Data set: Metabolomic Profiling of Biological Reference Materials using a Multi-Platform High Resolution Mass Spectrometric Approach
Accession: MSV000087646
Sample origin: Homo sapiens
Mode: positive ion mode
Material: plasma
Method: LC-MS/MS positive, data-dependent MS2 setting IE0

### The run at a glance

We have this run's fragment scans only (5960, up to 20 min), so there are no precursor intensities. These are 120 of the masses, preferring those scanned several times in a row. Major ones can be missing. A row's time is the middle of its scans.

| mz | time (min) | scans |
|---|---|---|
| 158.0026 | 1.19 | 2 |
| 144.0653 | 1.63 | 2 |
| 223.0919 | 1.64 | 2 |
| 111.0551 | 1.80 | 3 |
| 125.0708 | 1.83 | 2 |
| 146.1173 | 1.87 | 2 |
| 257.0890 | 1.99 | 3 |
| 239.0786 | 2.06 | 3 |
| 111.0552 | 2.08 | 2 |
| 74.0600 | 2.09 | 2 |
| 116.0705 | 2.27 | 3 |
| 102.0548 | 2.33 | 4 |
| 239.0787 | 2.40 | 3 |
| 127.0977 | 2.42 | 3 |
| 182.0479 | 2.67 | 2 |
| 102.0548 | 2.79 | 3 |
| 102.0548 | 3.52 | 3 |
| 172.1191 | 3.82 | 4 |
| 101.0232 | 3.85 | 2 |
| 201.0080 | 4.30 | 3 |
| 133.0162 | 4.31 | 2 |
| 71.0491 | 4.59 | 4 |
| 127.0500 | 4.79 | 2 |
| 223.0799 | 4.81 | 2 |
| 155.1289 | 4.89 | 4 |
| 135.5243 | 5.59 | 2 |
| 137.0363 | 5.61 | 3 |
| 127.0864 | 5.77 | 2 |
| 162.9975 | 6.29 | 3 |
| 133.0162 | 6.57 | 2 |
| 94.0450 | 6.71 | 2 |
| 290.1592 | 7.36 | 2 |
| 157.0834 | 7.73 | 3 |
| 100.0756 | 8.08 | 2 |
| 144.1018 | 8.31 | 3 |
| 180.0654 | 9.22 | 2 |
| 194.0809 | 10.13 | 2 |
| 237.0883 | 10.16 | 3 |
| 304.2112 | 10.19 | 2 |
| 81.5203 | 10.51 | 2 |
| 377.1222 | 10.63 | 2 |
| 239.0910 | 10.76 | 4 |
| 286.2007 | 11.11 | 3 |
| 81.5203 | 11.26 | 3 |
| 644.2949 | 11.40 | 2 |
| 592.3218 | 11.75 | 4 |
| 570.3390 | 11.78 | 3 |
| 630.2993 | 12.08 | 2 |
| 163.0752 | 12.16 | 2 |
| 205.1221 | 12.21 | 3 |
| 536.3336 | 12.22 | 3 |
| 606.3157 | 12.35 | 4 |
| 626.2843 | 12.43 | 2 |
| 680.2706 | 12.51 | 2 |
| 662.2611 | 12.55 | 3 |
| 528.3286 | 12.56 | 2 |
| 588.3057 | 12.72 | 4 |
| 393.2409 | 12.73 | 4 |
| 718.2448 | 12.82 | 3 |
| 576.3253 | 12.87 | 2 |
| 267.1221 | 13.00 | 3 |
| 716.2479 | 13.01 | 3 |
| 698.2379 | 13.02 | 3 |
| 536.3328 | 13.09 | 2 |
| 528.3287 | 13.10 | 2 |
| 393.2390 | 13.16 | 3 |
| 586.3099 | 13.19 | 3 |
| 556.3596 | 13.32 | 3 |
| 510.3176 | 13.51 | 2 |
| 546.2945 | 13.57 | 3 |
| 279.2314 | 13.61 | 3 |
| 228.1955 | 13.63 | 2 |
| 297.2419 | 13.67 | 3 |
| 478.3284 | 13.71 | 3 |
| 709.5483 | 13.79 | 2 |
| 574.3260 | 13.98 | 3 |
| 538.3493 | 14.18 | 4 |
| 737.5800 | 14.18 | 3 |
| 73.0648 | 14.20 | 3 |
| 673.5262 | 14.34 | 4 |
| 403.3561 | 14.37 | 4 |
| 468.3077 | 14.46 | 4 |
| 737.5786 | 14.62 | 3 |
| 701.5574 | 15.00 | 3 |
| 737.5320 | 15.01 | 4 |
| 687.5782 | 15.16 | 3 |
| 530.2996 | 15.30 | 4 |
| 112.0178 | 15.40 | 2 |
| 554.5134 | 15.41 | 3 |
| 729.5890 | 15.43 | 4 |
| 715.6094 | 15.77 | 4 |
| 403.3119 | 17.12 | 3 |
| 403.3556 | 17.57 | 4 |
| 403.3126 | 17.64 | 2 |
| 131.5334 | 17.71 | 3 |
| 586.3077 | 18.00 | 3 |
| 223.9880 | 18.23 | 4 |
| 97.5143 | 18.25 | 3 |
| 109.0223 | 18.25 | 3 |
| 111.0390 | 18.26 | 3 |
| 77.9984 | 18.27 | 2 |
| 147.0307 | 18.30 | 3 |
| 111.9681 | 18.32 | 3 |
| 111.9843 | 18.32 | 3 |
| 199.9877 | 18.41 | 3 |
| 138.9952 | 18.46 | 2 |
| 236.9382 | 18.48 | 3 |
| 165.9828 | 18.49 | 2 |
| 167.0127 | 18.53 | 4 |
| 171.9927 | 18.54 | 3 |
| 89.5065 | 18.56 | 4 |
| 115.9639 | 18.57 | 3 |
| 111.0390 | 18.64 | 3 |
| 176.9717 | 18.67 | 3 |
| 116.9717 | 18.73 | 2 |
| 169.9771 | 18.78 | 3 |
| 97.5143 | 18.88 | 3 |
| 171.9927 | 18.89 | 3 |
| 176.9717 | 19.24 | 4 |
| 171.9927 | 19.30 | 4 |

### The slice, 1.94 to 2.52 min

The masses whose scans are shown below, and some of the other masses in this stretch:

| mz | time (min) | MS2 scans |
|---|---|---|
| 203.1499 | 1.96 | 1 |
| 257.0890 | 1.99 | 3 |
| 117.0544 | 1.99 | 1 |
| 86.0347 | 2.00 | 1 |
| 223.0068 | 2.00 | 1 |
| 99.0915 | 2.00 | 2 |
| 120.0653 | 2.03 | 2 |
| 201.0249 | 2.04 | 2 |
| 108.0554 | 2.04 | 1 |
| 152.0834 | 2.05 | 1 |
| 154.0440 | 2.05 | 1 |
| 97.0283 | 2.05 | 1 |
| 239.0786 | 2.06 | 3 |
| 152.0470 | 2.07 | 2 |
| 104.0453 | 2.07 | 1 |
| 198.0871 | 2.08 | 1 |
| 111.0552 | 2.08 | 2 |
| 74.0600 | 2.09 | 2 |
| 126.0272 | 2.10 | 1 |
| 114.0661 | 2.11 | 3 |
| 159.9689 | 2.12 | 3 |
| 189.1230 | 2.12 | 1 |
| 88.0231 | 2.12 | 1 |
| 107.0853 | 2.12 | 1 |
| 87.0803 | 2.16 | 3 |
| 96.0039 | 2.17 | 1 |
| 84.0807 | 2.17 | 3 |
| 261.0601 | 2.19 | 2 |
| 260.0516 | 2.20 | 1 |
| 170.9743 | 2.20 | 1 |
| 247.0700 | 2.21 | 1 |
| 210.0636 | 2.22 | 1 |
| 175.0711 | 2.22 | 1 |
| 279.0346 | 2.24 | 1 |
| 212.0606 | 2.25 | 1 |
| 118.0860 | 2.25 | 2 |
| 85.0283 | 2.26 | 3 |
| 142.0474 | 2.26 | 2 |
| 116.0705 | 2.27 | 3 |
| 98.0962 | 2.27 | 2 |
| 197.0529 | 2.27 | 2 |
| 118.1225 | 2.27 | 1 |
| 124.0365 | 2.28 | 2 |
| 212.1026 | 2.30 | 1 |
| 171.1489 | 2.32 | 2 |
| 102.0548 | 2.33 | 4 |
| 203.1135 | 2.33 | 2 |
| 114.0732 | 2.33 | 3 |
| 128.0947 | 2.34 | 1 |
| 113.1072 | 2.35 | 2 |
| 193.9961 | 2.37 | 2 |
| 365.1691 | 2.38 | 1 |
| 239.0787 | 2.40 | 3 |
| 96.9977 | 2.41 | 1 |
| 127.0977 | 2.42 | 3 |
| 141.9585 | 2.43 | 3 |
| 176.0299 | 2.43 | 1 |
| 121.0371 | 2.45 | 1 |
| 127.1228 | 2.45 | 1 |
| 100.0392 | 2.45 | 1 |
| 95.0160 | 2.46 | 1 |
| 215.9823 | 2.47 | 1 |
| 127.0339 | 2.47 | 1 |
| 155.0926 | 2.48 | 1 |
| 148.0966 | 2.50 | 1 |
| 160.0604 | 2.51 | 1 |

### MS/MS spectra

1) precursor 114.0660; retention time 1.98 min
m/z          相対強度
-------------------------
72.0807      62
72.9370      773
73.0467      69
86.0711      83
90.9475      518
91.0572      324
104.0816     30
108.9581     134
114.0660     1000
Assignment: Ion formula C4H8N3O+; adduct and structure open. This scan alone may not settle the call. Much of the strong signal is not assigned to this ion.

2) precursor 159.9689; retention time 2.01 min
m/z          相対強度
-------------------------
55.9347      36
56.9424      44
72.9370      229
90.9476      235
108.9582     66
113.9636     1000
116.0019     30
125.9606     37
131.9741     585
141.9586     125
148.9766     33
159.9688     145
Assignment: Likely inorganic or metal-containing ion. (p = 0.80)

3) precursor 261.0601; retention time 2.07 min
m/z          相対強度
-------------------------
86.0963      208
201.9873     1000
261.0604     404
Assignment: Losses from the precursor: C3H9N to 201.9873.

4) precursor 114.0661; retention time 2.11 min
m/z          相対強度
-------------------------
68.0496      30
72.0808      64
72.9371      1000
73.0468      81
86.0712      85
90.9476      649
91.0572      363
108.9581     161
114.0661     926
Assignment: Ion formula C4H8N3O+; adduct and structure open. This scan alone may not settle the call. Much of the strong signal is not assigned to this ion.

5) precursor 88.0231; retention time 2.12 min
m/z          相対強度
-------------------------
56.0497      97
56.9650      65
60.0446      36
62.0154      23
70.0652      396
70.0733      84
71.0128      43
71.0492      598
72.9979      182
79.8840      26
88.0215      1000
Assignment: Small ions: 56.0497 C3H6N+.

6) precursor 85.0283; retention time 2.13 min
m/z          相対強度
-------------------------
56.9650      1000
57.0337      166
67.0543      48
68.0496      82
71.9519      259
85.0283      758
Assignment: Likely formula C4H4O2 ([M+H]+, ion C4H5O2+).

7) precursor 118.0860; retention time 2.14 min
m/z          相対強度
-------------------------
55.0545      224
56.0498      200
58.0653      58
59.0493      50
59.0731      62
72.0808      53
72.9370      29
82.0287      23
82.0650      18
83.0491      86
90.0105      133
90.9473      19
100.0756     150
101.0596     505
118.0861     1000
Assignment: Level 3: C5H11NO2 | [M+H]+ | 5-aminopentanoate or isomer | C(CCCN)C(=O)O Alternative with the same formula: 3-Amino-2,2-dimethylpropanoic acid (CC(C)(CN)C(=O)O).

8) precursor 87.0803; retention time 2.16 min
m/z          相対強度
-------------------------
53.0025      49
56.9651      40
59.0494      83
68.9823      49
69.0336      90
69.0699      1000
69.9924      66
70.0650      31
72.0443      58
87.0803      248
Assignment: Likely formula C5H10O ([M+H]+, ion C5H11O+). (p = 0.92). Class: Organooxygen compounds. This scan alone may not settle the call.
Structure candidates for C5H10O [M+H]+, most likely first:
- 31% Cyclopentanol, OC1CCCC1
- 5% 2-methyl-3-buten-2-ol, C=CC(C)(C)O
- 64% none of these

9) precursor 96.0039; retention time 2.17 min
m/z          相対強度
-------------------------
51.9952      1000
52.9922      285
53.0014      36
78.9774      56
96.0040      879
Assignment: Likely chlorourea, NC(=O)NCl (CH3ClN2O, [M+H]+). (p = 0.70) Class: Carboxylic acids and derivatives. The selected precursor is its M+1 isotope peak.

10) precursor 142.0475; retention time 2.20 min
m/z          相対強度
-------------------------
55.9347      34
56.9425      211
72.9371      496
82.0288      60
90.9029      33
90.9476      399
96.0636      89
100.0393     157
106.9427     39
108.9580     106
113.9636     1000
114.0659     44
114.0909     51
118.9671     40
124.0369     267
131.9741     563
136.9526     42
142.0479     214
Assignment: Likely inorganic or metal-containing ion. (p = 0.80)

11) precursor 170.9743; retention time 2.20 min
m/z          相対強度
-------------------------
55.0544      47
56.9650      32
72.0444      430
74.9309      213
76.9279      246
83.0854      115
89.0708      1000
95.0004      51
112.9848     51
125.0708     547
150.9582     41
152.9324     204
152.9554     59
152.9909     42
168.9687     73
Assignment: Unassigned.

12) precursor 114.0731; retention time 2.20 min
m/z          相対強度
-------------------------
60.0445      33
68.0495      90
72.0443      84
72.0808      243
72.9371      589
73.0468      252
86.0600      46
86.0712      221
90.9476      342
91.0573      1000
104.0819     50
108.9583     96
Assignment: No confident match or formula.

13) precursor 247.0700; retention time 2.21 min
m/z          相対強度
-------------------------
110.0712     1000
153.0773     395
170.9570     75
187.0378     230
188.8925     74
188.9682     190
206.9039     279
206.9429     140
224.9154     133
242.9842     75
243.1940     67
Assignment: Small ions: 153.0773 C6H9N4O+, 110.0712 C5H8N3+. Commonly read as 110.0712 (histidine immonium), though other structures fit.

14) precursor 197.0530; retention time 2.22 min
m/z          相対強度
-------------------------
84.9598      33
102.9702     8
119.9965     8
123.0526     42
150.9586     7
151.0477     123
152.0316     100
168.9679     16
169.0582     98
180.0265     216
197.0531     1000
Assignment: Likely formula C6H10N2O4 ([M+Na]+, ion C6H10N2NaO4+). (p = 0.99). Class: Carboxylic acids and derivatives.
Structure candidates for C6H10N2O4 [M+Na]+, most likely first:
- 20% 5-amino-2-formamido-5-oxopentanoic acid, NC(=O)CCC(NC=O)C(=O)O (in silico)
- 4% 4,4-diformamidobutanoic acid, O=CNC(CCC(=O)O)NC=O
- 76% none of these

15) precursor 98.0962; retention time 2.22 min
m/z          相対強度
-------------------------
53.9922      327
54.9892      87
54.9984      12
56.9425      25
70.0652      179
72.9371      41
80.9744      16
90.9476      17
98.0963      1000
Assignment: Likely formula C6H11N ([M+H]+, ion C6H12N+).

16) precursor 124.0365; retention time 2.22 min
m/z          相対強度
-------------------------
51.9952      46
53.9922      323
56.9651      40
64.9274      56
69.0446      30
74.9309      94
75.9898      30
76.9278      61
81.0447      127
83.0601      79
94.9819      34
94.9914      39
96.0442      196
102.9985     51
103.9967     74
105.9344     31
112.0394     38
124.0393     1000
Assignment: Unknown.

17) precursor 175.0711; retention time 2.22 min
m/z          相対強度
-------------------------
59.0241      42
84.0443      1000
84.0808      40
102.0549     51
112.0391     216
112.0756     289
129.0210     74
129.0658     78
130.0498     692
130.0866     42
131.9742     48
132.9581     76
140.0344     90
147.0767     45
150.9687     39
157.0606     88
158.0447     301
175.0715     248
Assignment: Elutes with scan 14, and together they fit one molecule, C6H10N2O4, as [M+Na]+ there and [M+H]+ here. So this ion is probably C6H11N2O4+.
Structure candidates for C6H10N2O4 [M+H]+, most likely first:
- 4% 2-amino-5-formamido-5-oxopentanoic acid, NC(CCC(=O)NC=O)C(=O)O
- 4% Formylisoglutamine, NC(=O)C(CCC(=O)O)NC=O
- 4% 5-amino-2-formamido-5-oxopentanoic acid, NC(=O)CCC(NC=O)C(=O)O (in silico)
- 88% none of these

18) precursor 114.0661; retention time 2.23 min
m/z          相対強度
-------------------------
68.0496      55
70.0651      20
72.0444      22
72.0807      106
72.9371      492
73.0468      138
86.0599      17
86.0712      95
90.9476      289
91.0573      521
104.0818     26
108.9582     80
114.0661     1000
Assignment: Ion formula C4H8N3O+; adduct and structure open. This scan alone may not settle the call. Much of the strong signal is not assigned to this ion.

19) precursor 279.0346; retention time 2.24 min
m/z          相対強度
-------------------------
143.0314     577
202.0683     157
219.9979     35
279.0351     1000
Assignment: Ranked ion formulas (unconfirmed): C6H13N2NaO7P+, score 0.25.

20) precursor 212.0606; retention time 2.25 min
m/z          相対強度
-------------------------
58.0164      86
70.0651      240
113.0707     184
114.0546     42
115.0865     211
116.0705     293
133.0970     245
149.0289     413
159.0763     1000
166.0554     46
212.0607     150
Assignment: Likely formula C6H12ClN3O3 ([M+H]+, ion C6H13ClN3O3+). (p = 0.81) Class: Carboxylic acids and derivatives. The selected precursor is its M+2 isotope peak.

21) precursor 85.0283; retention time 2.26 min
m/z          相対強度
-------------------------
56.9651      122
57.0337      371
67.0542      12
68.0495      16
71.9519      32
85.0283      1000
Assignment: Likely formula C4H4O2 ([M+H]+, ion C4H5O2+). (p = 0.86)

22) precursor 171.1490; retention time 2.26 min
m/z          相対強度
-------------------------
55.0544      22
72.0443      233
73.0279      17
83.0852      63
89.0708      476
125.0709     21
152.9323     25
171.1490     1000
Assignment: Likely formula C9H18N2O ([M+H]+, ion C9H19N2O+). (p = 0.89).
Structure candidates for C9H18N2O [M+H]+, most likely first:
- 28% 3-Cyclohexyl-1,1-dimethylurea, CN(C)C(=O)NC1CCCCC1
- 72% none of these

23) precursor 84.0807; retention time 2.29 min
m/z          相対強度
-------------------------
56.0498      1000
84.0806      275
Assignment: Likely formula C5H9N ([M+H]+, ion C5H10N+). This scan alone may not settle the call. (p = 0.89).
Structure candidates for C5H9N [M+H]+, most likely first:
- 33% Pentanenitrile, CCCCC#N
- 14% 2-Methylbutyronitrile, CCC(C)C#N
- 5% 1-methyl-1-azaspiro[2.2]pentane, CN1CC12CC2
- 48% none of these

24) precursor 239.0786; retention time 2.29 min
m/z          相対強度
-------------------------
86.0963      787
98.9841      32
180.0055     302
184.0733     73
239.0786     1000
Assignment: Tentative composition C9H16KN2O3+. Another ion of the same compound would help confirm this. (p = 0.63)

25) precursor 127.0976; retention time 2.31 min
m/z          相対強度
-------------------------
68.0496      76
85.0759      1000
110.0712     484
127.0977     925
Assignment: Likely formula C5H10N4 ([M+H]+, ion C5H11N4+). (p = 0.87). Class: Organonitrogen compounds.
Structure candidates for C5H10N4 [M+H]+, most likely first:
- 49% 2-(3-cyanopropyl)guanidine, N#CCCCN=C(N)N
- 4% 5,6-dihydro-1H-pyridazine-2-carboximidamide, N=C(N)N1C=CCCN1
- 47% none of these

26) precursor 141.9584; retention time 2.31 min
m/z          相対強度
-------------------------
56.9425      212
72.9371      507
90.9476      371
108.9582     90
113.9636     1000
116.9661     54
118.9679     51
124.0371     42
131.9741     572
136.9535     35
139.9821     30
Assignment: Likely inorganic or metal-containing ion. (p = 0.80)

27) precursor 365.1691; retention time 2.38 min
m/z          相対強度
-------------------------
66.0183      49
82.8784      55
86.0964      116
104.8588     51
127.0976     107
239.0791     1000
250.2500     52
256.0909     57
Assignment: Small ions: 127.0976 C5H11N4+, 86.0964 C5H12N+.

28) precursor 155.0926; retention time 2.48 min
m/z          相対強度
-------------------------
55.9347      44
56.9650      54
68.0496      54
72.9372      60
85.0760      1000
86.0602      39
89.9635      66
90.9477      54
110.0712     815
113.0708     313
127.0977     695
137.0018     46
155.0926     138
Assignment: Likely formula C6H10N4O ([M+H]+, ion C6H11N4O+). (p = 0.73)

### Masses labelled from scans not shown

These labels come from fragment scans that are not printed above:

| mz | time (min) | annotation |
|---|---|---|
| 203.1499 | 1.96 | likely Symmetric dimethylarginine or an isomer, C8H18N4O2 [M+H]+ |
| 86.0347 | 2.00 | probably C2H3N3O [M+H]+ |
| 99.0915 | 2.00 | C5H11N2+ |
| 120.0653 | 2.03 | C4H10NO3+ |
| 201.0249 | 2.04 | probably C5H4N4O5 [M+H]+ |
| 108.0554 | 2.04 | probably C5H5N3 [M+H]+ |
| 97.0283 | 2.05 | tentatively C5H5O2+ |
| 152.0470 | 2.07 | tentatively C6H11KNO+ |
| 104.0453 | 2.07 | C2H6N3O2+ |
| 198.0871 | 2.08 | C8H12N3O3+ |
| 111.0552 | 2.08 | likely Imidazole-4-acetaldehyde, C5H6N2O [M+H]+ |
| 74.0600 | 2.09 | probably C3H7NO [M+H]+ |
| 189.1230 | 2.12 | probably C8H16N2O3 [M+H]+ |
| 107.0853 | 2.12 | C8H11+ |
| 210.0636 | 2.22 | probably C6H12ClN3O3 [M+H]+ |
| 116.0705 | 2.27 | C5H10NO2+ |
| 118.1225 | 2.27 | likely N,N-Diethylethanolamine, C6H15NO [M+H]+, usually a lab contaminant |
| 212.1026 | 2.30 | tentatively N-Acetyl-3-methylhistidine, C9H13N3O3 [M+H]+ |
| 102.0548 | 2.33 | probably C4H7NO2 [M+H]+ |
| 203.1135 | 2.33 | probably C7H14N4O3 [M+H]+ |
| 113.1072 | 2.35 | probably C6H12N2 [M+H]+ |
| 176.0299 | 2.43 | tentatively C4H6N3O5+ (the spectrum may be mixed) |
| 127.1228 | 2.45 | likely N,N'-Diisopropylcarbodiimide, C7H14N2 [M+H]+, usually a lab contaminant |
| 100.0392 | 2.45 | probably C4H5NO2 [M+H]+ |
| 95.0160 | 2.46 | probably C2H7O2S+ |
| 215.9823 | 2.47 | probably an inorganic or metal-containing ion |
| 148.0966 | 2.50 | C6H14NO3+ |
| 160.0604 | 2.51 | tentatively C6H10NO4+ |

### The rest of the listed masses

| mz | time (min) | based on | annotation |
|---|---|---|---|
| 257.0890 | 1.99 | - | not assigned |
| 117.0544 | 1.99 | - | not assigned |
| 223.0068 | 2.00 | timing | probably [M+Na]+ of the molecule that gives 201.0249 (C5H4N4O5) |
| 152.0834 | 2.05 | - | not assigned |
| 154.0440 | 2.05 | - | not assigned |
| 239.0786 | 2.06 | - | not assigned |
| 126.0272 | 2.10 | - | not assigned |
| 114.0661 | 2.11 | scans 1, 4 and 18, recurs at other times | probably C4H8N3O+ (the spectrum may be mixed) (perhaps background, or a peak's tail) |
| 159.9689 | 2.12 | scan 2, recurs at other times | probably an inorganic or metal-containing ion (perhaps background, or a peak's tail) |
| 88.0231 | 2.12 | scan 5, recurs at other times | not assigned (perhaps background, or a peak's tail) |
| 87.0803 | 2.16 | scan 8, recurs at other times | probably C5H10O [M+H]+ (perhaps background, or a peak's tail) |
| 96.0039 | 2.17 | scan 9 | perhaps an isotope peak of CH4ClN2O+ |
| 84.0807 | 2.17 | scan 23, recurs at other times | probably C5H9N [M+H]+ (perhaps background, or a peak's tail) |
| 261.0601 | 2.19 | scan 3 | not assigned |
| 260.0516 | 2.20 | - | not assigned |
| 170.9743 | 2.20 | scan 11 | not assigned |
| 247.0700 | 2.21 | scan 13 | not assigned |
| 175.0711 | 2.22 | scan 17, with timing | probably [M+H]+ of the molecule that gives 197.0529 (C6H10N2O4) |
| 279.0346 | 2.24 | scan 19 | not assigned |
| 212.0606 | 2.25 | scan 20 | perhaps an isotope peak of C6H13ClN3O3+ |
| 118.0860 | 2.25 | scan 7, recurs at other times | tentatively 5-aminopentanoate or an isomer, C5H11NO2 [M+H]+ (perhaps background, or a peak's tail) |
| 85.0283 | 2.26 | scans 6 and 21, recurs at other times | probably C4H4O2 [M+H]+ (perhaps background, or a peak's tail) |
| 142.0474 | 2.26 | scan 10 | probably an inorganic or metal-containing ion |
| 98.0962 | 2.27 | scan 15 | probably C6H11N [M+H]+ |
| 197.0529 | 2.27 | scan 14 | probably C6H10N2O4 [M+Na]+ |
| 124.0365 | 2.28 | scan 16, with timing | probably [M+Na]+ of the molecule that gives 102.0548 (C4H7NO2) |
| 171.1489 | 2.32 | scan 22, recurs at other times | probably C9H18N2O [M+H]+ (perhaps background, or a peak's tail) |
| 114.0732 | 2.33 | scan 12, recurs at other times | not assigned (perhaps background, or a peak's tail) |
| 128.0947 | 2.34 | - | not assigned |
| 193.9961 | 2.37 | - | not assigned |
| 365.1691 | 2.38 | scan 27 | not assigned |
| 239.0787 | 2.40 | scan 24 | tentatively C9H16KN2O3+ |
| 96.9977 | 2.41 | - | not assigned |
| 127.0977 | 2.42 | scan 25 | probably C5H10N4 [M+H]+ |
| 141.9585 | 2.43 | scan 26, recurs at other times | probably an inorganic or metal-containing ion (perhaps background, or a peak's tail) |
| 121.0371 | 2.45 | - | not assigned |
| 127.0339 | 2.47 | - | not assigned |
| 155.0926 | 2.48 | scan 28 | probably C6H10N4O [M+H]+ |

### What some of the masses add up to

- At 2.04 min, 2 masses probably come from one molecule, C5H4N4O5: 201.0249 [M+H]+ and 223.0068 [M+Na]+.
- At 2.27 min, 2 masses probably come from one molecule, C6H10N2O4: 197.0529 [M+Na]+ and 175.0711 [M+H]+.
- At 2.33 min, 2 masses probably come from one molecule, C4H7NO2: 102.0548 [M+H]+ and 124.0365 [M+Na]+.